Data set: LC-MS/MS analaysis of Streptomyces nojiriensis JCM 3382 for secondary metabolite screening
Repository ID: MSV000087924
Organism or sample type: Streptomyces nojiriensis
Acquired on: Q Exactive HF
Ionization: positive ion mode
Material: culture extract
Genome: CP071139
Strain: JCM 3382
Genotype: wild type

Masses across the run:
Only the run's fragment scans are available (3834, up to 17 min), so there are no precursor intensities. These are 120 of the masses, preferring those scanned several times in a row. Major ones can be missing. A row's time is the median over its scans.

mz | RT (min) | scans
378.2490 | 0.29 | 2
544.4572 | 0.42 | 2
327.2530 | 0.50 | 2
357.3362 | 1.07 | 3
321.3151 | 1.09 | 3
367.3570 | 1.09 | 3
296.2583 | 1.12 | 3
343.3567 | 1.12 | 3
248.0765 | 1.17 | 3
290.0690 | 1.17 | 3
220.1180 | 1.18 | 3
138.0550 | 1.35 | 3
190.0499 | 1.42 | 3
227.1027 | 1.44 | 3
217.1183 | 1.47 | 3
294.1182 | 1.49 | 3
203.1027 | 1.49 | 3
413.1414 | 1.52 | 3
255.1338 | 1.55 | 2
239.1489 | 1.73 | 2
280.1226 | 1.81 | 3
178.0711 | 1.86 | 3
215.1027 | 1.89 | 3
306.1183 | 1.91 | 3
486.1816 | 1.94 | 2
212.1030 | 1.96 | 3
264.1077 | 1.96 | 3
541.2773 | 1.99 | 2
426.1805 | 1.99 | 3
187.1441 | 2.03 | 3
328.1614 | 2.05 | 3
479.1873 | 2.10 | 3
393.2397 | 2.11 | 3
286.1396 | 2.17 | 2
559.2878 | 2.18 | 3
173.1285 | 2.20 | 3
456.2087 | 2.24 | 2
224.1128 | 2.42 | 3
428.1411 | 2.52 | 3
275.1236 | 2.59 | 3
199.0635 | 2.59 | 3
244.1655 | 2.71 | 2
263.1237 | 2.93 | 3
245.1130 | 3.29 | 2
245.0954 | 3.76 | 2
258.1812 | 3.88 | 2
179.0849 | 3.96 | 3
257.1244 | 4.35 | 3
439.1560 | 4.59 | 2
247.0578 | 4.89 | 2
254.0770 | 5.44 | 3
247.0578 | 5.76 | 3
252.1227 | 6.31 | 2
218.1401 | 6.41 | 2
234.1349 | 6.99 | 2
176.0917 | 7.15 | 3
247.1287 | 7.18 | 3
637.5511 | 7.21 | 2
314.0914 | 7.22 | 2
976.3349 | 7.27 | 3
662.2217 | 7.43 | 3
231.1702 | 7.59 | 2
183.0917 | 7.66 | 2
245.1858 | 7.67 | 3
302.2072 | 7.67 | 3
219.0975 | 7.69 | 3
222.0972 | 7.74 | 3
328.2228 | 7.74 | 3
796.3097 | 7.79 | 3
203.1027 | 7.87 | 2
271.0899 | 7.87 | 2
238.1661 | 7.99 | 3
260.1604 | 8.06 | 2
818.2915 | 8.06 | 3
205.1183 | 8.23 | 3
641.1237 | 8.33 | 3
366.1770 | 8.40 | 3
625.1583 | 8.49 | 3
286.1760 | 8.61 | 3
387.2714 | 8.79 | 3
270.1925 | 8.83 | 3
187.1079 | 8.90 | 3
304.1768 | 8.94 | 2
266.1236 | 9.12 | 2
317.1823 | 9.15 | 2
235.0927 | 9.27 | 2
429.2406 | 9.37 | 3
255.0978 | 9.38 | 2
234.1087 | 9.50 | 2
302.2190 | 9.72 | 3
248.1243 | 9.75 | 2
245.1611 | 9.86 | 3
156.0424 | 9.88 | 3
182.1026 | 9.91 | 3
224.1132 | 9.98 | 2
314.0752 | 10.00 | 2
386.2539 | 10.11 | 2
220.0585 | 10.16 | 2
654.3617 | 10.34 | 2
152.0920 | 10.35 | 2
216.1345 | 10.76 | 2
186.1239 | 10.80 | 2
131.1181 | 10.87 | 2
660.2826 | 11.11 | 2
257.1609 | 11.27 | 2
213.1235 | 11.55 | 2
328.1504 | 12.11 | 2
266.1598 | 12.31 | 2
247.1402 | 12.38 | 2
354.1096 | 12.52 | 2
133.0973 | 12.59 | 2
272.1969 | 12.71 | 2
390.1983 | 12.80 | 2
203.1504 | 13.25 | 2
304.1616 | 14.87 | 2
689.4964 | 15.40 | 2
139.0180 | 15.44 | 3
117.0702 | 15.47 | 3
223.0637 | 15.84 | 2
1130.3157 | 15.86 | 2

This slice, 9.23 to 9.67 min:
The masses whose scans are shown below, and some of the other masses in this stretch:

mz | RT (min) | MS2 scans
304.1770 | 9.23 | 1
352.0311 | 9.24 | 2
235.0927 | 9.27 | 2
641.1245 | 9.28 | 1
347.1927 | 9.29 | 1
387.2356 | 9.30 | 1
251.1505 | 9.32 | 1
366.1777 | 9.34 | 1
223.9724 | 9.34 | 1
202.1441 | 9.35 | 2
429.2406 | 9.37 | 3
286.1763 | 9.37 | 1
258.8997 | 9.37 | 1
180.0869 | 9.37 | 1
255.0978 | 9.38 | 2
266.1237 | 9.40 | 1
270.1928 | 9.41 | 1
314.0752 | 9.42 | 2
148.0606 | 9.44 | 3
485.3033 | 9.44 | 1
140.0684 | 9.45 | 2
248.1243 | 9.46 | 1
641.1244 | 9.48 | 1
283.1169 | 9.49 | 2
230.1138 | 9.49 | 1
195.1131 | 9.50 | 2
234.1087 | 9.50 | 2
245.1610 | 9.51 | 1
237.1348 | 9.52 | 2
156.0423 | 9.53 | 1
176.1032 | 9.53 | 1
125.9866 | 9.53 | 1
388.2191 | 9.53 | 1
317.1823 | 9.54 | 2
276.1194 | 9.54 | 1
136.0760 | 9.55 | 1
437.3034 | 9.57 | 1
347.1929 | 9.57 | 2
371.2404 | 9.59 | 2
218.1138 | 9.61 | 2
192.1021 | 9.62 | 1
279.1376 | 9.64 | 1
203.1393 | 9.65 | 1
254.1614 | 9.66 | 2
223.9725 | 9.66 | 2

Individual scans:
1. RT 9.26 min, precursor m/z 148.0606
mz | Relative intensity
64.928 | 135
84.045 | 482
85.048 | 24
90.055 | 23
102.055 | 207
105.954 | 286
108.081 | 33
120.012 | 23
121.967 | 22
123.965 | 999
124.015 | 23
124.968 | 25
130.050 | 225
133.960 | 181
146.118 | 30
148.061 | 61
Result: glutamic acid, NC(CCC(=O)O)C(=O)O; C5H9NO4, [M+H]+. No standard was run. Some main peaks are unassigned, so the spectrum may be mixed.

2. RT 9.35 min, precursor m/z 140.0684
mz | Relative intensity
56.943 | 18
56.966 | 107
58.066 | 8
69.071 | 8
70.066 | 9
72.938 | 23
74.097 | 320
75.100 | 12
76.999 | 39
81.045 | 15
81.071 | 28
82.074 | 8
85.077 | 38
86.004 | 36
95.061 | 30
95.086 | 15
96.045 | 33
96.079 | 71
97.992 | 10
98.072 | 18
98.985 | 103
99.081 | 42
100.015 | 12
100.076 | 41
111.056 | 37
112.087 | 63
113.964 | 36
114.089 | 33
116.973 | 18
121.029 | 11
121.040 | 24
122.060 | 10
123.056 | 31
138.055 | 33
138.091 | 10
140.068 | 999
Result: Best ion formula, uncertain: C5H11NNaO2+. The call may need more than this one scan.

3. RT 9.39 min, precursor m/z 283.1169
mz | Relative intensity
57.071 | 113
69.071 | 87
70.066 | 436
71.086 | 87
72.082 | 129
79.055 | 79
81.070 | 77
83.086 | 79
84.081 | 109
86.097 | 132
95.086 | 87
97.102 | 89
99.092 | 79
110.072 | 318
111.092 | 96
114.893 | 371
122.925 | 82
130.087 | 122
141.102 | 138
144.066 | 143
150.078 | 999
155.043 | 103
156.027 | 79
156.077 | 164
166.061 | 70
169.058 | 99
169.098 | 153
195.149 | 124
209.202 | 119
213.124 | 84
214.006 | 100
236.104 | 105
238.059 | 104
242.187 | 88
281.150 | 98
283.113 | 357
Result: Neutral losses: C2H7N to 238.059. Small ions: 166.061 C7H8N3O2+, 156.077 C6H10N3O2+, 150.078 C6H8N5+, 144.066 C6H10NO3+, 130.087 C6H12NO2+, 111.092 C6H11N2+, 110.072 C5H8N3+, 99.092 C5H11N2+, 97.102 C7H13+, 95.086 C7H11+, 86.097 C5H12N+, 84.081 C5H10N+, 81.070 C6H9+.

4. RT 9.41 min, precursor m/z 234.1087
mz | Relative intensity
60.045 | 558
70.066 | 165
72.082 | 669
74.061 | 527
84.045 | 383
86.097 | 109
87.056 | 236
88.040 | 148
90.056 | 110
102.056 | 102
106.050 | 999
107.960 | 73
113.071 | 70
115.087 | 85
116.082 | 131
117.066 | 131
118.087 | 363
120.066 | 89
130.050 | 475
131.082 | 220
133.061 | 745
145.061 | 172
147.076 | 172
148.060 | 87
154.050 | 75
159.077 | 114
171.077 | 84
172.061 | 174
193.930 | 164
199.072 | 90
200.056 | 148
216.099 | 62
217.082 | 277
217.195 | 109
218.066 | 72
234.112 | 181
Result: Likely formula C8H15N3O5 ([M+H]+, ion C8H16N3O5+).
Peak assignments: 234.112 = precursor | 217.082 = C8H13N2O5+ | 216.099 = C8H14N3O4+ | 199.072 = C8H11N2O4+ | 172.061 = C7H10NO4+ | 171.077 = C7H11N2O3+ | 159.077 = C6H11N2O3+ | 154.050 = C7H8NO3+ | 148.060 = C5H10NO4+ | 147.076 = C5H11N2O3+ | 145.061 = C5H9N2O3+ | 133.061 = C4H9N2O3+ | 131.082 = C5H11N2O2+ | 130.050 = C5H8NO3+ | 120.066 = C4H10NO3+ | 118.087 = C5H12NO2+ | 117.066 = C4H9N2O2+ | 116.082 = C4H10N3O+ | 115.087 = C5H11N2O+ | 113.071 = C5H9N2O+ | 106.050 = C3H8NO3+ | 102.056 = C4H8NO2+ | 90.056 = C3H8NO2+ | 88.040 = C3H6NO2+ | 87.056 = C3H7N2O+ | 86.097 = C5H12N+ | 84.045 = C4H6NO+ | 74.061 = C3H8NO+ | 72.082 = C4H10N+ | 70.066 = C4H8N+ | 60.045 = C2H6NO+

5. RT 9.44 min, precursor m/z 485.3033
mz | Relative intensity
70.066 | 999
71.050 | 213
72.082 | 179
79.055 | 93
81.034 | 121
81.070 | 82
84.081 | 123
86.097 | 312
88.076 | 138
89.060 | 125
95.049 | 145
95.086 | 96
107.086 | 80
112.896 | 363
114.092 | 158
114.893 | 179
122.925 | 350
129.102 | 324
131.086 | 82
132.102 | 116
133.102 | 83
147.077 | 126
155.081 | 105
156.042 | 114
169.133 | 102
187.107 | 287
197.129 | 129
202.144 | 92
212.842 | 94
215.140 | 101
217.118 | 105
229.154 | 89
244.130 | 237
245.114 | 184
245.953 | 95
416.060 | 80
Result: Small ions: 147.077 C5H11N2O3+, 132.102 C6H14NO2+, 131.086 C10H11+, 114.092 C6H12NO+, 107.086 C8H11+, 95.049 C6H7O+, 89.060 C4H9O2+, 88.076 C4H10NO+, 86.097 C5H12N+, 84.081 C5H10N+, 81.070 C6H9+, 79.055 C6H7+.

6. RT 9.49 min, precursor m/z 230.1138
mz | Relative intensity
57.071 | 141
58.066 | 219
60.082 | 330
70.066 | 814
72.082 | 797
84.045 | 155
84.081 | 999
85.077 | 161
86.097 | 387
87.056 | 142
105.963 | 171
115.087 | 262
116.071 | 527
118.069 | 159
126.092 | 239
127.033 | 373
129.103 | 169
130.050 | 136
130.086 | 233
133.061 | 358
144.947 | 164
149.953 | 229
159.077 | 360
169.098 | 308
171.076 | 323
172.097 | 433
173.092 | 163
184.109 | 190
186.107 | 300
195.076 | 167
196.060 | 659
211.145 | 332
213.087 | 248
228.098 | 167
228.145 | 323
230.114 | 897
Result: Likely formula C9H15N3O4 ([M+H]+, ion C9H16N3O4+).
Peak assignments: 230.114 = precursor | 213.087 = C9H13N2O4+ | 195.076 = C9H11N2O3+ | 184.109 = C8H14N3O2+ | 173.092 = C7H13N2O3+ | 172.097 = C8H14NO3+ | 171.076 = C7H11N2O3+ | 169.098 = C8H13N2O2+ | 159.077 = C6H11N2O3+ | 133.061 = C4H9N2O3+ | 130.086 = C6H12NO2+ | 130.050 = C5H8NO3+ | 129.103 = C6H13N2O+ | 126.092 = C7H12NO+ | 116.071 = C5H10NO2+ | 115.087 = C5H11N2O+ | 87.056 = C3H7N2O+ | 86.097 = C5H12N+ | 85.077 = C4H9N2+ | 84.081 = C5H10N+ | 84.045 = C4H6NO+ | 72.082 = C4H10N+ | 70.066 = C4H8N+ | 60.082 = C3H10N+ | 58.066 = C3H8N+ | 57.071 = C4H9+

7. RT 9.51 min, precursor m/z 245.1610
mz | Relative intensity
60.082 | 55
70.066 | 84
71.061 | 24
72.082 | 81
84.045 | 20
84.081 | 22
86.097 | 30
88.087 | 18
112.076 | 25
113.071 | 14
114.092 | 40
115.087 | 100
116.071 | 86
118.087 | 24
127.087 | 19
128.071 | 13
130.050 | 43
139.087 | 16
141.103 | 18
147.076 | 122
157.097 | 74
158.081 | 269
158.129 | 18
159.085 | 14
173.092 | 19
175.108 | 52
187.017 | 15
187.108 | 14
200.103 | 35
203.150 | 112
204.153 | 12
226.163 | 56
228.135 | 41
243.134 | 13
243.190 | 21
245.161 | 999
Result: Likely formula C10H20N4O3 ([M+H]+, ion C10H21N4O3+). Likely class: Carboxylic acids and derivatives.
Peak assignments: 245.161 = precursor | 228.135 = C10H18N3O3+ | 203.150 = C8H19N4O2+ | 200.103 = C8H14N3O3+ | 187.108 = C8H15N2O3+ | 175.108 = C7H15N2O3+ | 173.092 = C7H13N2O3+ | 158.129 = C7H16N3O+ | 158.081 = C7H12NO3+ | 157.097 = C7H13N2O2+ | 147.076 = C5H11N2O3+ | 141.103 = C7H13N2O+ | 139.087 = C7H11N2O+ | 130.050 = C5H8NO3+ | 128.071 = C6H10NO2+ | 127.087 = C6H11N2O+ | 118.087 = C5H12NO2+ | 116.071 = C5H10NO2+ | 115.087 = C5H11N2O+ | 114.092 = C6H12NO+ | 113.071 = C5H9N2O+ | 112.076 = C6H10NO+ | 88.087 = C3H10N3+ | 86.097 = C5H12N+ | 84.081 = C5H10N+ | 84.045 = C4H6NO+ | 72.082 = C4H10N+ | 71.061 = C3H7N2+ | 70.066 = C4H8N+ | 60.082 = C3H10N+

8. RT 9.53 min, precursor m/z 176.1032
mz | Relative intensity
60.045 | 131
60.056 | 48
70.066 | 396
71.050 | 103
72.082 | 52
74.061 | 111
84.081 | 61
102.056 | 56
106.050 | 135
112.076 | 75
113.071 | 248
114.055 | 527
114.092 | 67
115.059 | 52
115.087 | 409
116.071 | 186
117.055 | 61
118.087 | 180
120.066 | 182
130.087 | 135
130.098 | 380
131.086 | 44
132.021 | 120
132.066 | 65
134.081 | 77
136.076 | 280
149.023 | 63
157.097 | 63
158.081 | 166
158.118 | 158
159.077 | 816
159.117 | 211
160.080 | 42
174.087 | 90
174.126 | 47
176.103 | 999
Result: Likely formula C6H13N3O3 ([M+H]+, ion C6H14N3O3+).
Peak assignments: 176.103 = precursor | 159.077 = C6H11N2O3+ | 134.081 = C5H12NO3+ | 132.066 = C5H10NO3+ | 130.098 = C5H12N3O+ | 120.066 = C4H10NO3+ | 118.087 = C5H12NO2+ | 117.055 = C5H9O3+ | 116.071 = C5H10NO2+ | 115.087 = C5H11N2O+ | 114.055 = C5H8NO2+ | 113.071 = C5H9N2O+ | 106.050 = C3H8NO3+ | 102.056 = C4H8NO2+ | 84.081 = C5H10N+ | 74.061 = C3H8NO+ | 72.082 = C4H10N+ | 71.050 = C4H7O+ | 70.066 = C4H8N+ | 60.045 = C2H6NO+
Structure candidates for C6H13N3O3 [M+H]+, most likely first: Citrulline, NC(=O)NCCCC(N)C(=O)O (0.13) | something else (0.87)

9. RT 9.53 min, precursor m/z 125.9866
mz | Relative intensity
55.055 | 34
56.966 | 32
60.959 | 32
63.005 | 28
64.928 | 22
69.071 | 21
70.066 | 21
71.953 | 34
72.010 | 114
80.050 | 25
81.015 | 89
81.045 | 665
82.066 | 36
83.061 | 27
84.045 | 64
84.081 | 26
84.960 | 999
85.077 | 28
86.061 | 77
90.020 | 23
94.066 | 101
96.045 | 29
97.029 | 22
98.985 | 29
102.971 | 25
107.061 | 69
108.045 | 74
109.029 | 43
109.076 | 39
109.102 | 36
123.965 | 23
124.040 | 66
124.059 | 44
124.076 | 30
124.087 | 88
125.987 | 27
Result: No confident match or formula.

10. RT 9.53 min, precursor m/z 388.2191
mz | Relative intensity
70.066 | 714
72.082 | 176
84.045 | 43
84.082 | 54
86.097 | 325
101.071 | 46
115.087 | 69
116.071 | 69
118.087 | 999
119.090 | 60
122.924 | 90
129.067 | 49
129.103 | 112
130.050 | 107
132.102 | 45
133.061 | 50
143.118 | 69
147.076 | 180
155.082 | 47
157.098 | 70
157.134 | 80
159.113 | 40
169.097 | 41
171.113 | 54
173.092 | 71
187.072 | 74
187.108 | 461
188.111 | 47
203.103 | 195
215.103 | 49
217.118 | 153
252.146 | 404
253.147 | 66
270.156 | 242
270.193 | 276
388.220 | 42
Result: Best ion formula, uncertain: C16H30N5O6+.
Peak assignments: 388.220 = precursor | 270.193 = C12H24N5O2+ | 270.156 = C11H20N5O3+ | 215.103 = C9H15N2O4+ | 203.103 = C8H15N2O4+ | 187.108 = C8H15N2O3+ | 187.072 = C7H11N2O4+ | 173.092 = C7H13N2O3+ | 171.113 = C8H15N2O2+ | 169.097 = C8H13N2O2+ | 159.113 = C7H15N2O2+ | 157.134 = C8H17N2O+ | 157.098 = C7H13N2O2+ | 155.082 = C7H11N2O2+ | 147.076 = C5H11N2O3+ | 143.118 = C7H15N2O+ | 133.061 = C4H9N2O3+ | 132.102 = C6H14NO2+ | 130.050 = C5H8NO3+ | 129.103 = C6H13N2O+ | 129.067 = C5H9N2O2+ | 118.087 = C5H12NO2+ | 116.071 = C5H10NO2+ | 115.087 = C5H11N2O+ | 101.071 = C4H9N2O+ | 86.097 = C5H12N+ | 84.082 = C5H10N+ | 84.045 = C4H6NO+ | 72.082 = C4H10N+ | 70.066 = C4H8N+

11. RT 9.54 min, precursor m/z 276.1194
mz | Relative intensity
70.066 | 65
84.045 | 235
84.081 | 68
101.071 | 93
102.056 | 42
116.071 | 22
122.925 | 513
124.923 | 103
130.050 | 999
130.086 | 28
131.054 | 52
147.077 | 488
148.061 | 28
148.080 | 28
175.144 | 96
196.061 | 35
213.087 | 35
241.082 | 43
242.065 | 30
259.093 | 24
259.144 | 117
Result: Ion formula C10H18N3O6+; adduct and structure open. Likely class: Carboxylic acids and derivatives.
Peak assignments: 241.082 = C10H13N2O5+ | 147.077 = C5H11N2O3+ | 130.050 = C5H8NO3+ | 102.056 = C4H8NO2+ | 101.071 = C4H9N2O+ | 84.081 = C5H10N+ | 84.045 = C4H6NO+ | 70.066 = C4H8N+

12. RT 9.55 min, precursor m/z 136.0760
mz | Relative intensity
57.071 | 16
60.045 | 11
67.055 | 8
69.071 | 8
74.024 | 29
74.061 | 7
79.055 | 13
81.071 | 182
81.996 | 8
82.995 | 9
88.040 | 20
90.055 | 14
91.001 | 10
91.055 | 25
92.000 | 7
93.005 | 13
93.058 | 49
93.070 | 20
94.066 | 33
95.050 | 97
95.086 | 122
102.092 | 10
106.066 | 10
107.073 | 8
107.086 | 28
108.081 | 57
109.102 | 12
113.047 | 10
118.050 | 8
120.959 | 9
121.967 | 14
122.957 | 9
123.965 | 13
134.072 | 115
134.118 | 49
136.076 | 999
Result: Ion formula C8H10NO+; adduct and structure open.
Peak assignments: 136.076 = precursor | 108.081 = C7H10N+ | 106.066 = C7H8N+ | 95.050 = C6H7O+ | 94.066 = C6H8N+ | 93.070 = C7H9+ | 93.058 = C6H7N+• | 91.055 = C7H7+ | 81.071 = C6H9+ | 79.055 = C6H7+ | 69.071 = C5H9+ | 67.055 = C5H7+ | 60.045 = C2H6NO+

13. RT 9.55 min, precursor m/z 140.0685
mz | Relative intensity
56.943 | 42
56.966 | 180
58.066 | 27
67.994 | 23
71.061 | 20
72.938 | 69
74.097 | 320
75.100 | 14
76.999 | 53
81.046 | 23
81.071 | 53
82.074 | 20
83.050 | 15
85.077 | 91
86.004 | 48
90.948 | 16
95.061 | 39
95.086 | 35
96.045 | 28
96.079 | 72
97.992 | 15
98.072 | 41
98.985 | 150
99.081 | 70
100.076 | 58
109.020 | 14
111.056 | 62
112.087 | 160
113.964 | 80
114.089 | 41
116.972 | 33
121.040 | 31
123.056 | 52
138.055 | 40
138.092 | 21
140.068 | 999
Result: Best ion formula, uncertain: C5H11NNaO2+. The call may need more than this one scan.

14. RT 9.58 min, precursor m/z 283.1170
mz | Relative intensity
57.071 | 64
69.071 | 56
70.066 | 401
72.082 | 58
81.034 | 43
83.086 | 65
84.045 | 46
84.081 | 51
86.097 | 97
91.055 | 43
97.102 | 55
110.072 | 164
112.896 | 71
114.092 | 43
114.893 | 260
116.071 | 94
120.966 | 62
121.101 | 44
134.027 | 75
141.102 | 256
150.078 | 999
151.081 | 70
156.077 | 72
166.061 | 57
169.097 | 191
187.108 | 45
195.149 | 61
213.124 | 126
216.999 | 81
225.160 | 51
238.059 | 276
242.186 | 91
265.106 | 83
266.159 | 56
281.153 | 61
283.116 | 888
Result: Comes out with scan 7, and the two masses fit one molecule, C10H20N4O3, as [M+H]+ there and [M+K]+ here. The ion is then C10H20KN4O3+.
Peak assignments: 283.116 = precursor | 265.106 = C10H18KN4O2+ | 238.059 = C8H13KN3O3+ | 213.124 = C10H17N2O3+ | 187.108 = C8H15N2O3+ | 169.097 = C8H13N2O2+ | 166.061 = C7H8N3O2+ | 156.077 = C6H10N3O2+ | 141.102 = C7H13N2O+ | 116.071 = C5H10NO2+ | 114.092 = C6H12NO+ | 110.072 = C5H8N3+ | 97.102 = C7H13+ | 91.055 = C7H7+ | 86.097 = C5H12N+ | 84.081 = C5H10N+ | 84.045 = C4H6NO+ | 83.086 = C6H11+ | 81.034 = C5H5O+ | 72.082 = C4H10N+ | 70.066 = C4H8N+ | 69.071 = C5H9+ | 57.071 = C4H9+

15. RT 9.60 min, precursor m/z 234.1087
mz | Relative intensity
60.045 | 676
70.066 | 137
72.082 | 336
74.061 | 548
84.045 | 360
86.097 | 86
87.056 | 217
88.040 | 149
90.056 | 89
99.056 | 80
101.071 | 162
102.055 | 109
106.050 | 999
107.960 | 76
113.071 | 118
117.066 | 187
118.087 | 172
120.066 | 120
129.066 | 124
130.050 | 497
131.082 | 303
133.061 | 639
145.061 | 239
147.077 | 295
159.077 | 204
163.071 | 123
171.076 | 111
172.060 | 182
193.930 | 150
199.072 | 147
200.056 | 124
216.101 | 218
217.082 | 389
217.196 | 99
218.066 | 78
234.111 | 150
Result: Likely formula C8H15N3O5 ([M+H]+, ion C8H16N3O5+).
Peak assignments: 234.111 = precursor | 217.082 = C8H13N2O5+ | 199.072 = C8H11N2O4+ | 172.060 = C7H10NO4+ | 171.076 = C7H11N2O3+ | 163.071 = C5H11N2O4+ | 159.077 = C6H11N2O3+ | 147.077 = C5H11N2O3+ | 145.061 = C5H9N2O3+ | 133.061 = C4H9N2O3+ | 131.082 = C5H11N2O2+ | 130.050 = C5H8NO3+ | 129.066 = C5H9N2O2+ | 120.066 = C4H10NO3+ | 118.087 = C5H12NO2+ | 117.066 = C4H9N2O2+ | 113.071 = C5H9N2O+ | 106.050 = C3H8NO3+ | 102.055 = C4H8NO2+ | 101.071 = C4H9N2O+ | 99.056 = C4H7N2O+ | 90.056 = C3H8NO2+ | 88.040 = C3H6NO2+ | 87.056 = C3H7N2O+ | 86.097 = C5H12N+ | 84.045 = C4H6NO+ | 74.061 = C3H8NO+ | 72.082 = C4H10N+ | 70.066 = C4H8N+ | 60.045 = C2H6NO+

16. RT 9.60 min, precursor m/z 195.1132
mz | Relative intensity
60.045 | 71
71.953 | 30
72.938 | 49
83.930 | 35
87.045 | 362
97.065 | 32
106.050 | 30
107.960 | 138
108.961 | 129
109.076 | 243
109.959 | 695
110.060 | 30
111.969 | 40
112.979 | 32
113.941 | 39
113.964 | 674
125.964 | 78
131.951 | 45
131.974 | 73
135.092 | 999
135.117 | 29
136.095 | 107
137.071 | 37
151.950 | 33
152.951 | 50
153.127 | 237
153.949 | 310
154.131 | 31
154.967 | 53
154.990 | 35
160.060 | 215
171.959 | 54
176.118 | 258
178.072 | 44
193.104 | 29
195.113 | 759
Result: Neutral losses: C2H4O2 to 135.092. Small ions: 135.092 C8H11N2+, 109.076 C6H9N2+, 87.045 C4H7O2+.

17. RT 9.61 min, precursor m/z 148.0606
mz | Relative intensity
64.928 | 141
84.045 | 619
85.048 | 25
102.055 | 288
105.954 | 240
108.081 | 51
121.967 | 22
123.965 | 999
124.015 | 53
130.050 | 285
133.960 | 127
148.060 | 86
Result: glutamic acid, NC(CCC(=O)O)C(=O)O; C5H9NO4, [M+H]+. No standard was run. Some main peaks are unassigned, so the spectrum may be mixed.

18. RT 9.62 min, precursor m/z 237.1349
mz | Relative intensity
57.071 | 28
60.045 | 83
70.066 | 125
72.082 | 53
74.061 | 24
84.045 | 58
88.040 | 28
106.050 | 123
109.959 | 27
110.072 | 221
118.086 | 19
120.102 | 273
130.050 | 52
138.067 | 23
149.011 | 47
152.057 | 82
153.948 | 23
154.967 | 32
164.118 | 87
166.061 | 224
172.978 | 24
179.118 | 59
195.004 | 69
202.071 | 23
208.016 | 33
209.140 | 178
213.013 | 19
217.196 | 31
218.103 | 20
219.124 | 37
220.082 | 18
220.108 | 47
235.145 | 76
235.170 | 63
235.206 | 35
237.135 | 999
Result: Best ion formula, uncertain: C11H17N4O2+. This ion alone may not settle the call.
Peak assignments: 237.135 = precursor | 220.108 = C11H14N3O2+ | 219.124 = C11H15N4O+ | 209.140 = C10H17N4O+ | 179.118 = C10H15N2O+ | 166.061 = C7H8N3O2+ | 164.118 = C9H14N3+ | 138.067 = C6H8N3O+ | 120.102 = C5H14NO2+ | 118.086 = C5H12NO2+ | 110.072 = C5H8N3+ | 88.040 = C3H6NO2+ | 84.045 = C4H6NO+ | 74.061 = C3H8NO+ | 72.082 = C4H10N+ | 70.066 = C4H8N+ | 60.045 = C2H6NO+ | 57.071 = C4H9+

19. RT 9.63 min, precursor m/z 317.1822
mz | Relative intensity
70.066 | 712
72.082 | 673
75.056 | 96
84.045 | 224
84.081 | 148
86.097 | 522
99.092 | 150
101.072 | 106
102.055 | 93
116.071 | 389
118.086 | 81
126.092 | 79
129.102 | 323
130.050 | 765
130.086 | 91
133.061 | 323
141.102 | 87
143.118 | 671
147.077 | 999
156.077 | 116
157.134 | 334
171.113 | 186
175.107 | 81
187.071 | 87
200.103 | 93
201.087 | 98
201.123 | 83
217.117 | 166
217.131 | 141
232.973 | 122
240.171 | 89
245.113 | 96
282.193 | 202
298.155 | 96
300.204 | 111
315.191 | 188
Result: Likely formula C13H24N4O5 ([M+H]+, ion C13H25N4O5+).
Peak assignments: 245.113 = C10H17N2O5+ | 240.171 = C12H22N3O2+ | 201.123 = C9H17N2O3+ | 201.087 = C8H13N2O4+ | 200.103 = C8H14N3O3+ | 187.071 = C7H11N2O4+ | 171.113 = C8H15N2O2+ | 157.134 = C8H17N2O+ | 156.077 = C6H10N3O2+ | 147.077 = C5H11N2O3+ | 143.118 = C7H15N2O+ | 141.102 = C7H13N2O+ | 133.061 = C4H9N2O3+ | 130.086 = C6H12NO2+ | 130.050 = C5H8NO3+ | 129.102 = C6H13N2O+ | 126.092 = C7H12NO+ | 118.086 = C5H12NO2+ | 116.071 = C5H10NO2+ | 102.055 = C4H8NO2+ | 101.072 = C4H9N2O+ | 99.092 = C5H11N2+ | 86.097 = C5H12N+ | 84.081 = C5H10N+ | 84.045 = C4H6NO+ | 75.056 = C2H7N2O+ | 72.082 = C4H10N+ | 70.066 = C4H8N+

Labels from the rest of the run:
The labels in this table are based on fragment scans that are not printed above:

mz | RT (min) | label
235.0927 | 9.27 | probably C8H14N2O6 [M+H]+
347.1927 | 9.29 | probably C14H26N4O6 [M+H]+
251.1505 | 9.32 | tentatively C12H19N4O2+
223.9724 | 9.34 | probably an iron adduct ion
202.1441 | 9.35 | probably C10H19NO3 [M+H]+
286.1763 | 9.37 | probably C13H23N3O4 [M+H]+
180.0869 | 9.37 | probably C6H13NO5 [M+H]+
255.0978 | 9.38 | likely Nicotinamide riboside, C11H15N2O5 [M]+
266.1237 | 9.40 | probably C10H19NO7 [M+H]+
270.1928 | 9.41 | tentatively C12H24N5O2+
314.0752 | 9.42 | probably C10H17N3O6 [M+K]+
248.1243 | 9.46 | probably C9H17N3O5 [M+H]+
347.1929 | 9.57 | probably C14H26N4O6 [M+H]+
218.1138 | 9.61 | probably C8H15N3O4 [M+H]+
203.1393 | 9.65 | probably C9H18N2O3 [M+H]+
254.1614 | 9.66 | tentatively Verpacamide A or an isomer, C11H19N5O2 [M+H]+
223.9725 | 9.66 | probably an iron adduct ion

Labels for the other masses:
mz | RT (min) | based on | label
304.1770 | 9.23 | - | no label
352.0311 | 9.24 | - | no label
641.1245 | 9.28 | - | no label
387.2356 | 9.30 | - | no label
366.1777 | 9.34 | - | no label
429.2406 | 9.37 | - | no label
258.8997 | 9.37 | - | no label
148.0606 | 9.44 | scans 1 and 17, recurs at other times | likely glutamic acid, C5H9NO4 [M+H]+ (the spectrum may be mixed) (perhaps background, or a peak's tail)
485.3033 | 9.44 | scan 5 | no label
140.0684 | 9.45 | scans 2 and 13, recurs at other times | tentatively C5H11NNaO2+ (perhaps background, or a peak's tail)
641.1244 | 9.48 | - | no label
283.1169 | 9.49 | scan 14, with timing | probably [M+K]+ of the molecule that gives 245.1610 (C10H20N4O3)
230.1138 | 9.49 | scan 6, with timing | probably [M+H-H2O]+ of the molecule that gives 248.1243 (C9H17N3O5)
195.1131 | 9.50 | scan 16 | no label
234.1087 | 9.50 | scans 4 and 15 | probably C8H15N3O5 [M+H]+
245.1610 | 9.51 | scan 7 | probably C10H20N4O3 [M+H]+
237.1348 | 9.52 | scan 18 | tentatively C11H17N4O2+
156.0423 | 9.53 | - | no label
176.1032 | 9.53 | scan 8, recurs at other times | probably C6H13N3O3 [M+H]+ (perhaps background, or a peak's tail)
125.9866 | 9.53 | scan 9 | no label
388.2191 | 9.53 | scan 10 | tentatively C16H30N5O6+
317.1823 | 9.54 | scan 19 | probably C13H24N4O5 [M+H]+
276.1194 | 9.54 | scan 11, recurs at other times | C10H18N3O6+ (perhaps background, or a peak's tail)
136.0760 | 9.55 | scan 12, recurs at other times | C8H10NO+ (perhaps background, or a peak's tail)
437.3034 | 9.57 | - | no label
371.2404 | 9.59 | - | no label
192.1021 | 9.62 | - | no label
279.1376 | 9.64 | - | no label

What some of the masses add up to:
- At 9.46 min, 2 masses probably come from one molecule, C9H17N3O5: 248.1243 [M+H]+ and 230.1138 [M+H-H2O]+.
- At 9.51 min, 2 masses probably come from one molecule, C10H20N4O3: 245.1610 [M+H]+ and 283.1169 [M+K]+.